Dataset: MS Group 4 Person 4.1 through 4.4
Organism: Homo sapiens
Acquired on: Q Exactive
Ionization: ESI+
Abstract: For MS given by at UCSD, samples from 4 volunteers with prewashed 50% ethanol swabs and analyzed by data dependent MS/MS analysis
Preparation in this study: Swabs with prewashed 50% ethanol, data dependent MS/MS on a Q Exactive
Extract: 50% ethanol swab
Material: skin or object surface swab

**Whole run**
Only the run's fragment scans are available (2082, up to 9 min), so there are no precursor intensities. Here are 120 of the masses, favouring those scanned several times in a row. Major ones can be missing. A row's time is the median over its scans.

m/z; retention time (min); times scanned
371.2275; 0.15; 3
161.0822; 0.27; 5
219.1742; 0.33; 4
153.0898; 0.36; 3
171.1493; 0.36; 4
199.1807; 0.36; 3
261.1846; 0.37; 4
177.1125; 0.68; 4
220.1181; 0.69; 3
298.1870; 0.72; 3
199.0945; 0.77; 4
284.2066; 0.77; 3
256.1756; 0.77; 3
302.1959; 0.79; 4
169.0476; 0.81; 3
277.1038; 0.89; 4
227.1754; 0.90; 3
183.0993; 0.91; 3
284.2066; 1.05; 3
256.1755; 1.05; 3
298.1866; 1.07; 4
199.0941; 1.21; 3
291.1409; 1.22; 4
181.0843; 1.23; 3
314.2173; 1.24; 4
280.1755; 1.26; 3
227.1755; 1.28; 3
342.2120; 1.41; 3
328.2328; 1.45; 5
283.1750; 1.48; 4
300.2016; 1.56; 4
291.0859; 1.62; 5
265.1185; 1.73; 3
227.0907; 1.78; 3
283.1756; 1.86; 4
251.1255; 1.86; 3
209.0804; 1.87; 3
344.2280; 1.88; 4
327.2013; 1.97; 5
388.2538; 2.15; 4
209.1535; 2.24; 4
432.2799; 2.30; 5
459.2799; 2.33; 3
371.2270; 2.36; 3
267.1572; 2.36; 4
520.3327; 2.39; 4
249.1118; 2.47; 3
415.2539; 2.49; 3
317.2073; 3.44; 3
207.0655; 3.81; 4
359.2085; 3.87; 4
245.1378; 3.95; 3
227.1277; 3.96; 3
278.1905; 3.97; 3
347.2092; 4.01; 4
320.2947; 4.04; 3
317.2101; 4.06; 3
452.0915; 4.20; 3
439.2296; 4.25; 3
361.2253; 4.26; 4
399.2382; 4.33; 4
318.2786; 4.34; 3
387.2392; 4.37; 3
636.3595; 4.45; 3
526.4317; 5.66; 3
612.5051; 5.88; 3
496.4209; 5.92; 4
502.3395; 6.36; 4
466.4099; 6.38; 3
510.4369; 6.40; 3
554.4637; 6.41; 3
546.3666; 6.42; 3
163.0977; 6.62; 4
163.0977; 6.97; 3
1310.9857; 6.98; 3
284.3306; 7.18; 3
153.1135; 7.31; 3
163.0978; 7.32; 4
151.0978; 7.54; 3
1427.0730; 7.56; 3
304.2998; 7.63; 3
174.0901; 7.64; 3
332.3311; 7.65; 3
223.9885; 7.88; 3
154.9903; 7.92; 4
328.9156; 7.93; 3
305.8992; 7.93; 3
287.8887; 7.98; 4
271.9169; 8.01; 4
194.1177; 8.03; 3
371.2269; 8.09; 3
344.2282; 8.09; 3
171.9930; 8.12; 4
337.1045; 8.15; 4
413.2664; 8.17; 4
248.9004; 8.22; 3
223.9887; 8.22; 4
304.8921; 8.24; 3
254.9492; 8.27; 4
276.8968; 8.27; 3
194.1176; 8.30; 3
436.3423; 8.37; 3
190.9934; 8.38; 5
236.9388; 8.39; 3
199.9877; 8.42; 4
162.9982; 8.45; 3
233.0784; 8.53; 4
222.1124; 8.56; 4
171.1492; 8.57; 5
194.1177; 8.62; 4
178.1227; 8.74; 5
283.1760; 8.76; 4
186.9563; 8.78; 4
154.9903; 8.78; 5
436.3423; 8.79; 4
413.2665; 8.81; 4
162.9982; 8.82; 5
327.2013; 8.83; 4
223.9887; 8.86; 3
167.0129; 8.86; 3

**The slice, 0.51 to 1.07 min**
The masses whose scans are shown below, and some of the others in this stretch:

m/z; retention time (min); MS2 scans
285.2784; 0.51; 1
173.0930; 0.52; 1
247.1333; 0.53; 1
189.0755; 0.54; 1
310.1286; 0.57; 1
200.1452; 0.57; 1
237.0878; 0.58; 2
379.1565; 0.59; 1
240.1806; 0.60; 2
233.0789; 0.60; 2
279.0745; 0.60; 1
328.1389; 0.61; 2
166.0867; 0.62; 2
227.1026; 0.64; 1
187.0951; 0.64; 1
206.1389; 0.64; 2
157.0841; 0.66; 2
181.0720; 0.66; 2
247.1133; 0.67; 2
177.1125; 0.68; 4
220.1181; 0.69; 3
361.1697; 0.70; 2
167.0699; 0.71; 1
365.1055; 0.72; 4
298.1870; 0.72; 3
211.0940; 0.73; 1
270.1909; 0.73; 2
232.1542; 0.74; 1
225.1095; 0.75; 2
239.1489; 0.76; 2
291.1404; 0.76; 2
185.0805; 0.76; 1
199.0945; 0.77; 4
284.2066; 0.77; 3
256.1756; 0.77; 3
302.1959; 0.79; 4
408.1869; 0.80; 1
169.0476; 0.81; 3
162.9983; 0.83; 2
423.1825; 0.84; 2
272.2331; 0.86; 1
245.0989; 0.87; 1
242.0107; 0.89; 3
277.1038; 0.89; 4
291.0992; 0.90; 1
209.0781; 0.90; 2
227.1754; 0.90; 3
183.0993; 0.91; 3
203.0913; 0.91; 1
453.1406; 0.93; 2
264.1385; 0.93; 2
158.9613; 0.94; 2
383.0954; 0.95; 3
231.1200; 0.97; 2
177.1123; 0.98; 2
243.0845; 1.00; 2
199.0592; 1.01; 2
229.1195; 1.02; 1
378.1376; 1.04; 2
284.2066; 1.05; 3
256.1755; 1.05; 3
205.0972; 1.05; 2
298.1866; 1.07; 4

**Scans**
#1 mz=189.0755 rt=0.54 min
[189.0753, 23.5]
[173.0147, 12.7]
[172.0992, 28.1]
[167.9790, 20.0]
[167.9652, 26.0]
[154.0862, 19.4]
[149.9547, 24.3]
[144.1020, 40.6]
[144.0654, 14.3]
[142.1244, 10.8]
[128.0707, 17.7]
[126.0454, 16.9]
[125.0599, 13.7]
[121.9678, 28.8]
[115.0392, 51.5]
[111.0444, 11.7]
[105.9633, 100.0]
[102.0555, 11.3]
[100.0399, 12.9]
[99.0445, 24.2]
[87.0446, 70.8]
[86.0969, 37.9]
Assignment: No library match. Formula: undetermined. Neutral losses: CH2O2 + H2O to 125.0599. By mass alone: 144.0654 C6H10NO3+, 128.0707 C6H10NO2+, 115.0392 C5H7O3+, 99.0445 C5H7O2+, 87.0446 C4H7O2+.

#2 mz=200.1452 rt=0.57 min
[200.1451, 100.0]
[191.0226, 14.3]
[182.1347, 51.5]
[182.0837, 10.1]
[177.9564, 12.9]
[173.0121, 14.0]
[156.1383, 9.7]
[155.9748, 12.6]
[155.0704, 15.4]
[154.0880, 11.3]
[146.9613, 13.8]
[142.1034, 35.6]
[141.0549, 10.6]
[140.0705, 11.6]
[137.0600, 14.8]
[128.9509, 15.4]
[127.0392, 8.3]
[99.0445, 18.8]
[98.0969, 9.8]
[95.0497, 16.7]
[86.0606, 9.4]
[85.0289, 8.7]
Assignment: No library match. Formula: undetermined. Neutral losses: H2O to 182.1347.

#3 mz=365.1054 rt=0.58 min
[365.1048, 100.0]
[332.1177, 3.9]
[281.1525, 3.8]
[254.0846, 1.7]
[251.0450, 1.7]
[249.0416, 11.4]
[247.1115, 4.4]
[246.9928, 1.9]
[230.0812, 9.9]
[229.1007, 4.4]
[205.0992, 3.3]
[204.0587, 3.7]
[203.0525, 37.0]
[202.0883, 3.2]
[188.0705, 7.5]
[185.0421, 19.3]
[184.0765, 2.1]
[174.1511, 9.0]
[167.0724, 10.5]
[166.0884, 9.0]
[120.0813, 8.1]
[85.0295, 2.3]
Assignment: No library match. Formula: undetermined. Neutral losses: C6H10O5 to 203.0525, C6H12O6 to 185.0421. By mass alone: 120.0813 C8H10N+.

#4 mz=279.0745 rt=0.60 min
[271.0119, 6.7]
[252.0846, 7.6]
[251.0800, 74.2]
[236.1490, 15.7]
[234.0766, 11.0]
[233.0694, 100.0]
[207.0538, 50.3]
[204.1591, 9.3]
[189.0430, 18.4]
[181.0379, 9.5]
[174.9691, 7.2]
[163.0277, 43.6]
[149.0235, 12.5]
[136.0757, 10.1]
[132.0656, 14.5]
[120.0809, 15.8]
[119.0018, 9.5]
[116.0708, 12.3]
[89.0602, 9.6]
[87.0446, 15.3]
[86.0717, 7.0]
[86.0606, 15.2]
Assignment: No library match. Candidate ion formulas, none certain: C10H16ClN2O5+ 0.12; C9H16N2O6P+ 0.11. Neutral losses: CO to 251.0800, CH2O2 to 233.0694. By mass alone: 132.0656 C5H10NO3+, 120.0809 C8H10N+, 116.0708 C5H10NO2+, 87.0446 C4H7O2+, 86.0606 C4H8NO+.

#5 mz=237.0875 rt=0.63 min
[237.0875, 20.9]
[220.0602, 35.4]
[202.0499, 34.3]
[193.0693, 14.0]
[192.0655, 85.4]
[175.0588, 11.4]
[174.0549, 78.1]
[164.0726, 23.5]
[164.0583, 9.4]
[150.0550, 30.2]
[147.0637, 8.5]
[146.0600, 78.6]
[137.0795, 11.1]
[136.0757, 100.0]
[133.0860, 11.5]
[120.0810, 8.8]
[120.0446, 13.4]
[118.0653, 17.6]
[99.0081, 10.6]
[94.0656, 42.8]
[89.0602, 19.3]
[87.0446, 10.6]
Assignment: Losses: CH3NO (formamide (or NH3 + CO)) to 192.0655. Level 3: C11H12N2O4 | [M+H]+ | Formylkynurenine or isomer | NC(CC(=O)c1ccccc1NC=O)C(=O)O

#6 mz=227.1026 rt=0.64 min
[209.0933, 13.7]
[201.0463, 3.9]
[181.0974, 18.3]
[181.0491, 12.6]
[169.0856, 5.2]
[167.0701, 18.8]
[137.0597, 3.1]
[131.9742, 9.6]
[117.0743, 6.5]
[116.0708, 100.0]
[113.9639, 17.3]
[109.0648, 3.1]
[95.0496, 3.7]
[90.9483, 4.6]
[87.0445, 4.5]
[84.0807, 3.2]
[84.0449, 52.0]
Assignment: Assigned ions: 181.0974 C9H13N2O2+, 167.0701 C9H11O3+, 116.0708 C5H10NO2+, 84.0449 C4H6NO+. [M+H]+ of C10H14N2O4; a weak lead is PyroGlu-Pro, O=C1CCC(C(=O)N2CCCC2C(=O)O)N1 or something close to it. Estimated probability 0.50.

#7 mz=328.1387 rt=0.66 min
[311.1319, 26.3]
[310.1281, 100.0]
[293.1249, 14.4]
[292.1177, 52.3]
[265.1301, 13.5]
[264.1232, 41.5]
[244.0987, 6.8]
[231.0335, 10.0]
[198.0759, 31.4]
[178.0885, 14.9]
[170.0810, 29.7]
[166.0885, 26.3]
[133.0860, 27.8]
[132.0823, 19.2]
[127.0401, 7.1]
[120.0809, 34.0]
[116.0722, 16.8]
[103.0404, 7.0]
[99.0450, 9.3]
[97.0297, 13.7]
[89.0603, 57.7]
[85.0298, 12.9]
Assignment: Assigned ions: 310.1281 C15H20NO6+, 292.1177 C15H18NO5+, 89.0603 C4H9O2+. Likely formula C15H21NO7 ([M+H]+, ion C15H22NO7+). Estimated probability 0.84.
Ranked candidates for C15H21NO7 [M+H]+: 0.14 O=CC(NC(Cc1ccccc1)C(=O)O)C(O)C(O)C(O)CO; 0.86 something else

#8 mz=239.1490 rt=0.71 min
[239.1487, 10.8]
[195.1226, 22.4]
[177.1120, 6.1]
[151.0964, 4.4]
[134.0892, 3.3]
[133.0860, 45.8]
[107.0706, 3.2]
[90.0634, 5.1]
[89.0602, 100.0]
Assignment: Peaks explained: 195.1226 C8H19O5+, 89.0602 C4H9O2+. Ion formula C10H23O6+; adduct and structure open. Possibly formed in the source. Estimated probability 1.00.

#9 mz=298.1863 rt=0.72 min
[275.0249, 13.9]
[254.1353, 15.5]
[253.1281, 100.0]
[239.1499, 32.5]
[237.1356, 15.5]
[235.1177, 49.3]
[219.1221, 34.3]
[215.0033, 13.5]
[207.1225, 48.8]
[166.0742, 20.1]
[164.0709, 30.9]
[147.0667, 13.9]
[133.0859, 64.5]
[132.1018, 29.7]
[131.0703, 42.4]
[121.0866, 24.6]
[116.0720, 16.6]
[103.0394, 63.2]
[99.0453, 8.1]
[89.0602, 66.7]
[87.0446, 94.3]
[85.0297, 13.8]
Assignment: Assigned ions: 253.1281 C10H21O7+, 235.1177 C10H19O6+, 207.1225 C9H19O5+, 103.0394 C4H7O3+, 89.0602 C4H9O2+, 87.0446 C4H7O2+. Best ion formula, uncertain: C12H28NO7+. Estimated probability 0.59.

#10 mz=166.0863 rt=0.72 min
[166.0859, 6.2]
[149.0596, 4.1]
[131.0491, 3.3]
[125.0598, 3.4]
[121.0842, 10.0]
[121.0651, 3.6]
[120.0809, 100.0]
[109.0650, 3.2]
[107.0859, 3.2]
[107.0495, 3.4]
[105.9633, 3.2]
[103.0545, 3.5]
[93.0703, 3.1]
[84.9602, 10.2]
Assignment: Assigned ions: 149.0596 C9H9O2+, 120.0809 C8H10N+. Ion formula C9H12NO2+; adduct and structure open. Estimated probability 1.00.

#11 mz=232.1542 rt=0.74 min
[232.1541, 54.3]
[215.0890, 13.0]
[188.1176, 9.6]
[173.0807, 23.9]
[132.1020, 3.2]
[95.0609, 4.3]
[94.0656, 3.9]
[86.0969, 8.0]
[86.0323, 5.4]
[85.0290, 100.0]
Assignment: Assigned ions: 173.0807 C8H13O4+, 86.0969 C5H12N+, 85.0290 C4H5O2+. acylcarnitine; CAR 4:0; C11H21NO4; [M+H]+. Branching and the place of the chain on the backbone are not determined.

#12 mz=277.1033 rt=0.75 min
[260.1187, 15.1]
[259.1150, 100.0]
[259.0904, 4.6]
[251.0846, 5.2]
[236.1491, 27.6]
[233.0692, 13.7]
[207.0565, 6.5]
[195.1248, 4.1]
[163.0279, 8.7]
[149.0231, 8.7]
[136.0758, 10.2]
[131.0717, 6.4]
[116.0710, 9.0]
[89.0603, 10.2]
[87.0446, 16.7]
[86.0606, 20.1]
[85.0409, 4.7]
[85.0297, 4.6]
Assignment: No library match. Formula: undetermined. By mass alone: 116.0710 C5H10NO2+, 89.0603 C4H9O2+, 87.0446 C4H7O2+, 86.0606 C4H8NO+.

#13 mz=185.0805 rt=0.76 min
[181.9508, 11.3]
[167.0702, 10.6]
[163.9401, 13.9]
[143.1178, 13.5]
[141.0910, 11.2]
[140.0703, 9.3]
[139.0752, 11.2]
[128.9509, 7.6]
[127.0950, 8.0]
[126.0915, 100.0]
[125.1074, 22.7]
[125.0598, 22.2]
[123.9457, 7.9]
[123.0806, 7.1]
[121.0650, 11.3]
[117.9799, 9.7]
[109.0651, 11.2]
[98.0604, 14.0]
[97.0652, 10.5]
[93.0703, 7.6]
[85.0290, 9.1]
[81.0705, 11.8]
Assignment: Assigned ions: 141.0910 C8H13O2+, 139.0752 C8H11O2+, 125.0598 C7H9O2+, 121.0650 C8H9O+, 109.0651 C7H9O+, 81.0705 C6H9+. Likely formula C9H12O4 ([M+H]+, ion C9H13O4+). Some main peaks are unassigned, so the spectrum may be mixed.

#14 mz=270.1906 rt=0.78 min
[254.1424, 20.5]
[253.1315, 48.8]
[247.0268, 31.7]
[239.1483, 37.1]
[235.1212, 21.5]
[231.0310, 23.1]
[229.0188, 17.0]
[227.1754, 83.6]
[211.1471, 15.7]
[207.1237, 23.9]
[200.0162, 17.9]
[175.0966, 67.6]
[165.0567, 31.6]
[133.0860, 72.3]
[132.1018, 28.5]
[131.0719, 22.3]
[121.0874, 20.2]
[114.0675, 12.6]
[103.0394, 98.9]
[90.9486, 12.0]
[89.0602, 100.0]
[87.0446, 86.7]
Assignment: Fragments: 239.1483 C10H23O6+, 207.1237 C9H19O5+, 175.0966 C8H15O4+, 103.0394 C4H7O3+, 89.0602 C4H9O2+, 87.0446 C4H7O2+. Best ion formula, uncertain: C11H28NO6+. Estimated probability 0.80.

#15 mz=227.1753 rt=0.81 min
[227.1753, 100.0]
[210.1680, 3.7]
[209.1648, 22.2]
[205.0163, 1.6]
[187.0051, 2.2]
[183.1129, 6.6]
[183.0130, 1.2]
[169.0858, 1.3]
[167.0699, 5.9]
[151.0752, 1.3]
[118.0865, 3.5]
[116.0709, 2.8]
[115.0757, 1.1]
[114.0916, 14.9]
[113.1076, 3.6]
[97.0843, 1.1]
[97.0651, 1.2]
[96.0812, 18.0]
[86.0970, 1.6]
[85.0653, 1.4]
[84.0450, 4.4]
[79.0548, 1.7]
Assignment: Assigned product ions: 209.1648 C12H21N2O+, 183.1129 C9H15N2O2+, 114.0916 C6H12NO+, 96.0812 C6H10N+. Ion formula C12H23N2O2+; adduct and structure open. Estimated probability 0.99.

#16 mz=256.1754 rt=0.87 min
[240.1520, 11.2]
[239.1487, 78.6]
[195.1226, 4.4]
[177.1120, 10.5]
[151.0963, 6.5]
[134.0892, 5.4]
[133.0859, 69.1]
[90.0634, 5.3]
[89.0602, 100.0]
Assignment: Fragment formulas: 239.1487 C10H23O6+, 89.0602 C4H9O2+. [M+NH4]+ of C10H22O6: pentaethylene glycol, OCCOCCOCCOCCOCCO. Estimated probability 0.91.
Ranked candidates for C10H22O6 [M+NH4]+: 0.91 pentaethylene glycol, OCCOCCOCCOCCOCCO; 0.09 something else

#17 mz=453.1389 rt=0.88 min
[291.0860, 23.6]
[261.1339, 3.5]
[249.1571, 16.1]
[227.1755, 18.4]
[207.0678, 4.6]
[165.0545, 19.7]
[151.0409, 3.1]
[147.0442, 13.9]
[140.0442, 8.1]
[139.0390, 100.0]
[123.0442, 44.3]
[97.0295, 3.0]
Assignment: Peaks explained: 291.0860 C15H15O6+, 165.0545 C9H9O3+, 139.0390 C7H7O3+, 123.0442 C7H7O2+. Likely formula C21H24O11 ([M+H]+, ion C21H25O11+). Estimated probability 0.96. Likely class: Flavonoids.
Ranked candidates for C21H24O11 [M+H]+: 0.50 Catechin 7-O-glucopyranoside, OCC1OC(Oc2cc(O)c3c(c2)OC(c2ccc(O)c(O)c2)C(O)C3)C(O)C(O)C1O; 0.17 Catechin-5-O-glucoside, OCC1OC(Oc2cc(O)cc3c2CC(O)C(c2ccc(O)c(O)c2)O3)C(O)C(O)C1O; 0.07 Catechin 4'-O-glucopyranoside, OCC1OC(Oc2ccc(C3Oc4cc(O)cc(O)c4CC3O)cc2O)C(O)C(O)C1O; 0.05 Catechin 3'-glucoside, OCC1OC(Oc2cc(C3Oc4cc(O)cc(O)c4CC3O)ccc2O)C(O)C(O)C1O; 0.21 something else

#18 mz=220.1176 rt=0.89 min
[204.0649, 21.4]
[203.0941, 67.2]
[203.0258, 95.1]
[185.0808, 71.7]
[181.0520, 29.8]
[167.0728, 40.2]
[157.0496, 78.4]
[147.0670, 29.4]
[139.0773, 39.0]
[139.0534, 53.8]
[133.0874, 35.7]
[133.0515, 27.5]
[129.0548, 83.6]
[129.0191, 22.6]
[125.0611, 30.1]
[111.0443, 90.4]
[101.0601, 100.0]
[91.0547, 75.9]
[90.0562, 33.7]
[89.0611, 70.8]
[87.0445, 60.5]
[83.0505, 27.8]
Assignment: Assigned ions: 185.0808 C9H13O4+, 157.0496 C7H9O4+, 129.0548 C6H9O3+, 111.0443 C6H7O2+, 101.0601 C5H9O2+, 91.0547 C7H7+. Ion formula C9H18NO5+; adduct and structure open.

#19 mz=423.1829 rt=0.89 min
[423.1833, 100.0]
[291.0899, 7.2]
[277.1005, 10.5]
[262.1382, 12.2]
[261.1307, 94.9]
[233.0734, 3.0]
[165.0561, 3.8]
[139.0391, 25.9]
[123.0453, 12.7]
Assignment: Likely formula C16H32O11 ([M+Na]+, ion C16H32NaO11+). Estimated probability 0.87.

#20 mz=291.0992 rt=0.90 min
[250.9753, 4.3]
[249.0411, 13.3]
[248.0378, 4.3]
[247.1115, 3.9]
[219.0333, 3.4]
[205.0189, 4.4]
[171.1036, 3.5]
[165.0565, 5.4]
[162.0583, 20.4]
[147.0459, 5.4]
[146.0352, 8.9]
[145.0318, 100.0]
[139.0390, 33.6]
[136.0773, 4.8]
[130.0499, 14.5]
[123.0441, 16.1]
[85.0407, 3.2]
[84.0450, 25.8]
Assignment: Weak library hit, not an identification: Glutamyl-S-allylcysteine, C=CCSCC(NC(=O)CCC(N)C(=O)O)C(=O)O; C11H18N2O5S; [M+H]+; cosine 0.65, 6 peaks. Formula: undetermined. By mass alone: 130.0499 C5H8NO3+, 123.0441 C7H7O2+, 84.0450 C4H6NO+.

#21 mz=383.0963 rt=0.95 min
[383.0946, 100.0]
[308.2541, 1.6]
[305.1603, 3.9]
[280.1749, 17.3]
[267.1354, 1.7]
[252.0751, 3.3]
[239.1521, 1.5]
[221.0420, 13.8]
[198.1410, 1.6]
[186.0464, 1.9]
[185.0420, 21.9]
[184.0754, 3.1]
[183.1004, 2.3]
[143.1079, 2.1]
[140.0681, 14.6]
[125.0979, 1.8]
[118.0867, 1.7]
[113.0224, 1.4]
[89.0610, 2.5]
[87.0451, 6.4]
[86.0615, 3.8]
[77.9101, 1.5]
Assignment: Best ion formula, uncertain: C15H20NaO10+. A better scan would help confirm this.

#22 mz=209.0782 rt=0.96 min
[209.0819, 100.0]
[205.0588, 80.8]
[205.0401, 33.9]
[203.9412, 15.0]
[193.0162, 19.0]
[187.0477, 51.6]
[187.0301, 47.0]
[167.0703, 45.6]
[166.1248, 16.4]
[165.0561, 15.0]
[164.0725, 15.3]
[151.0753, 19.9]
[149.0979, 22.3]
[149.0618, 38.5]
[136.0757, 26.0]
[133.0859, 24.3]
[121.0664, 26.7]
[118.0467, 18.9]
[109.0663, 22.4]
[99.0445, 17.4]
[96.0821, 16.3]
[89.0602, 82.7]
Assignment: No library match. Formula: undetermined. By mass alone: 99.0445 C5H7O2+, 89.0602 C4H9O2+.

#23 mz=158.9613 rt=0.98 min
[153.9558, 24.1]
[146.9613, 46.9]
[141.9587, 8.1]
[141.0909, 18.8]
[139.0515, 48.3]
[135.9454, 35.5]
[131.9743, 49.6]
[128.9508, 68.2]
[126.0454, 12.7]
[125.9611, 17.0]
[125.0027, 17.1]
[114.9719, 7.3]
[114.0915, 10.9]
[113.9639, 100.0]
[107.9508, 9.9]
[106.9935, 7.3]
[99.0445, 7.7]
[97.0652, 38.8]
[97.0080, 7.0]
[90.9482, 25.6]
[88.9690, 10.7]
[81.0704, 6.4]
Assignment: Likely salt cluster ion. Estimated probability 0.80.

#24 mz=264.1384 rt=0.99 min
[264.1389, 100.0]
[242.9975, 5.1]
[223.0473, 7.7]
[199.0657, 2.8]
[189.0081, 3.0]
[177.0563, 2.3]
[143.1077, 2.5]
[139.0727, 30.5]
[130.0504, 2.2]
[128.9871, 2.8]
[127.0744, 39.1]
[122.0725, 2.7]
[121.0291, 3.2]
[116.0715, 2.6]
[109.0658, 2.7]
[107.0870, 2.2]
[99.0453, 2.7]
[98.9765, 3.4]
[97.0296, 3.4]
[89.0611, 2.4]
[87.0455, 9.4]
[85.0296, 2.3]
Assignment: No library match. Formula: undetermined. By mass alone: 130.0504 C5H8NO3+, 116.0715 C5H10NO2+.

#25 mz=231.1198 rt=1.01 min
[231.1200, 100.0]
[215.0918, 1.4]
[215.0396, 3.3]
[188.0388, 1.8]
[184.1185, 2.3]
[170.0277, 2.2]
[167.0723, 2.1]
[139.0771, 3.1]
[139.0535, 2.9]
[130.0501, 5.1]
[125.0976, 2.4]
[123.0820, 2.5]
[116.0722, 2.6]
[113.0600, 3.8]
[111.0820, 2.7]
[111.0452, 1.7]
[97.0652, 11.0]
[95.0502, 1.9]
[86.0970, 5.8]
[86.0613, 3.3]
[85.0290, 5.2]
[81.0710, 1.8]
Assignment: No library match. Formula: undetermined.

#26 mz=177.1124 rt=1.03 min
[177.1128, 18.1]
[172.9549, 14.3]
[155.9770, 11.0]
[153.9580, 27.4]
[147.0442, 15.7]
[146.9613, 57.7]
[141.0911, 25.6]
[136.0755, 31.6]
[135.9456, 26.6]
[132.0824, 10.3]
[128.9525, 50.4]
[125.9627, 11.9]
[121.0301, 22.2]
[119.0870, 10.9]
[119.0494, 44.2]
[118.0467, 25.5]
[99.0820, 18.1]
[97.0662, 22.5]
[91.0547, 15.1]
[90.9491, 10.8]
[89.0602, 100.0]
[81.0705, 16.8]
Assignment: Assigned ions: 141.0911 C8H13O2+, 91.0547 C7H7+, 89.0602 C4H9O2+, 81.0705 C6H9+. Best ion formula, uncertain: C8H17O4+. Some main peaks are unassigned, so the spectrum may be mixed.

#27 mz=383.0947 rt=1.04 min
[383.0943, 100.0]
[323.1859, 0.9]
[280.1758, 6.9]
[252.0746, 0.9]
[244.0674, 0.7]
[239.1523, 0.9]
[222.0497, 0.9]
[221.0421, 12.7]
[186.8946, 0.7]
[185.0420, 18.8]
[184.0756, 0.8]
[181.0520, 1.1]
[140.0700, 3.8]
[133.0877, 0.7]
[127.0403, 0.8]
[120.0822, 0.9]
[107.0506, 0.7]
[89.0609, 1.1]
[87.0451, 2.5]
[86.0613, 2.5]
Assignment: Likely formula C15H20O10 ([M+Na]+, ion C15H20NaO10+). A better scan would help confirm this. Estimated probability 0.75.

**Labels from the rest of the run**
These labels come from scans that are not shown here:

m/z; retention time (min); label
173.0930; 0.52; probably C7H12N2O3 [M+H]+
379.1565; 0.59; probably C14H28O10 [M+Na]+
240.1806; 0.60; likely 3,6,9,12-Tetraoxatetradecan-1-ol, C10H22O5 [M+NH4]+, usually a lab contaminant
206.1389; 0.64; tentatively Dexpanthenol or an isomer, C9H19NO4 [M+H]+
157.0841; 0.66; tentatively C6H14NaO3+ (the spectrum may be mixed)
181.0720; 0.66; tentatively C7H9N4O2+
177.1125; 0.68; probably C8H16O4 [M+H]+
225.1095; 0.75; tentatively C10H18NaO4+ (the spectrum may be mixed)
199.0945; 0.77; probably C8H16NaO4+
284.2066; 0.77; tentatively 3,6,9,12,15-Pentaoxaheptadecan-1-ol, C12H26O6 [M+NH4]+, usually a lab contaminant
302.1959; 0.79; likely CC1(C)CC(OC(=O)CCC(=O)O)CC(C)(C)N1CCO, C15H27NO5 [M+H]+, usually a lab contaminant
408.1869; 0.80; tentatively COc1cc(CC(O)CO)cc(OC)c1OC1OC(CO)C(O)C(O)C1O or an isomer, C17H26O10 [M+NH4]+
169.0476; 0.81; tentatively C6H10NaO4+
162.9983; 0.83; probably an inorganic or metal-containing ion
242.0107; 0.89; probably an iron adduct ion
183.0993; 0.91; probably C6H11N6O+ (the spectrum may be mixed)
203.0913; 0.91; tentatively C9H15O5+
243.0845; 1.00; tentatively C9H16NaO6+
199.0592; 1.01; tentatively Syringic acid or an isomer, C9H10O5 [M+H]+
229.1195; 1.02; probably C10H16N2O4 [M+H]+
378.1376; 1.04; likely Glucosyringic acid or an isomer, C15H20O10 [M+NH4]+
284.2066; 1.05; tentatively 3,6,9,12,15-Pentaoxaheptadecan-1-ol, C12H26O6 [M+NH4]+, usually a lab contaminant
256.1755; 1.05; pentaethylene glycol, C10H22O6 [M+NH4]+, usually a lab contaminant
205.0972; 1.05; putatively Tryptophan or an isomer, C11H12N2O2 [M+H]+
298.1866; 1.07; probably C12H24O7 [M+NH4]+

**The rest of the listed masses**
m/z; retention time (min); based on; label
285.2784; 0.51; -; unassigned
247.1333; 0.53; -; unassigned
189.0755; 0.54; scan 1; unassigned
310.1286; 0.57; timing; probably [M+H-H2O]+ of the molecule that gives 328.1389 (C15H21NO7)
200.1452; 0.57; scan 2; unassigned
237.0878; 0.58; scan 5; tentatively Formylkynurenine or an isomer, C11H12N2O4 [M+H]+
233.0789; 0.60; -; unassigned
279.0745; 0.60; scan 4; unassigned
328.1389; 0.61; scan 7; probably C15H21NO7 [M+H]+
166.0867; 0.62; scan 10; C9H12NO2+
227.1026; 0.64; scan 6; tentatively PyroGlu-Pro or an isomer, C10H14N2O4 [M+H]+
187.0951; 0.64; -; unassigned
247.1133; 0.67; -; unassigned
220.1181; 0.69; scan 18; probably C9H18NO5+
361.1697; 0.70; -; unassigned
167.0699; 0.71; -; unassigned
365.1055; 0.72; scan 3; unassigned
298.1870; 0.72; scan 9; tentatively C12H28NO7+
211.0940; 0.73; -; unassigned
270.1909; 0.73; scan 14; tentatively C11H28NO6+
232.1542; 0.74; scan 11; CAR 4:0, C11H21NO4 [M+H]+
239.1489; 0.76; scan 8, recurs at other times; C10H23O6+ (perhaps background, or a peak's tail)
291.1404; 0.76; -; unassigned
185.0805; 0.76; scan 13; probably C9H12O4 [M+H]+ (the spectrum may be mixed)
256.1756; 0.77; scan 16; pentaethylene glycol, C10H22O6 [M+NH4]+, usually a lab contaminant
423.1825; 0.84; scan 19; probably C16H32O11 [M+Na]+
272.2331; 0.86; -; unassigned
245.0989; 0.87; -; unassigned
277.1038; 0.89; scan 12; unassigned
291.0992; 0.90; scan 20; unassigned
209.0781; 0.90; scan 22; unassigned
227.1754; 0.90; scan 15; C12H23N2O2+
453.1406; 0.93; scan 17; probably C21H24O11 [M+H]+
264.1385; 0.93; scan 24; unassigned
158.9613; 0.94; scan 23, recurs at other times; probably a salt cluster ion (perhaps background, or a peak's tail)
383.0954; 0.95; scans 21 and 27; probably C15H20O10 [M+Na]+
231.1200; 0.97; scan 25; unassigned
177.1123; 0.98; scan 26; tentatively C8H17O4+ (the spectrum may be mixed)

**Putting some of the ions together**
- At 0.61 min, 2 masses probably come from one molecule, C15H21NO7: 328.1389 [M+H]+ and 310.1286 [M+H-H2O]+.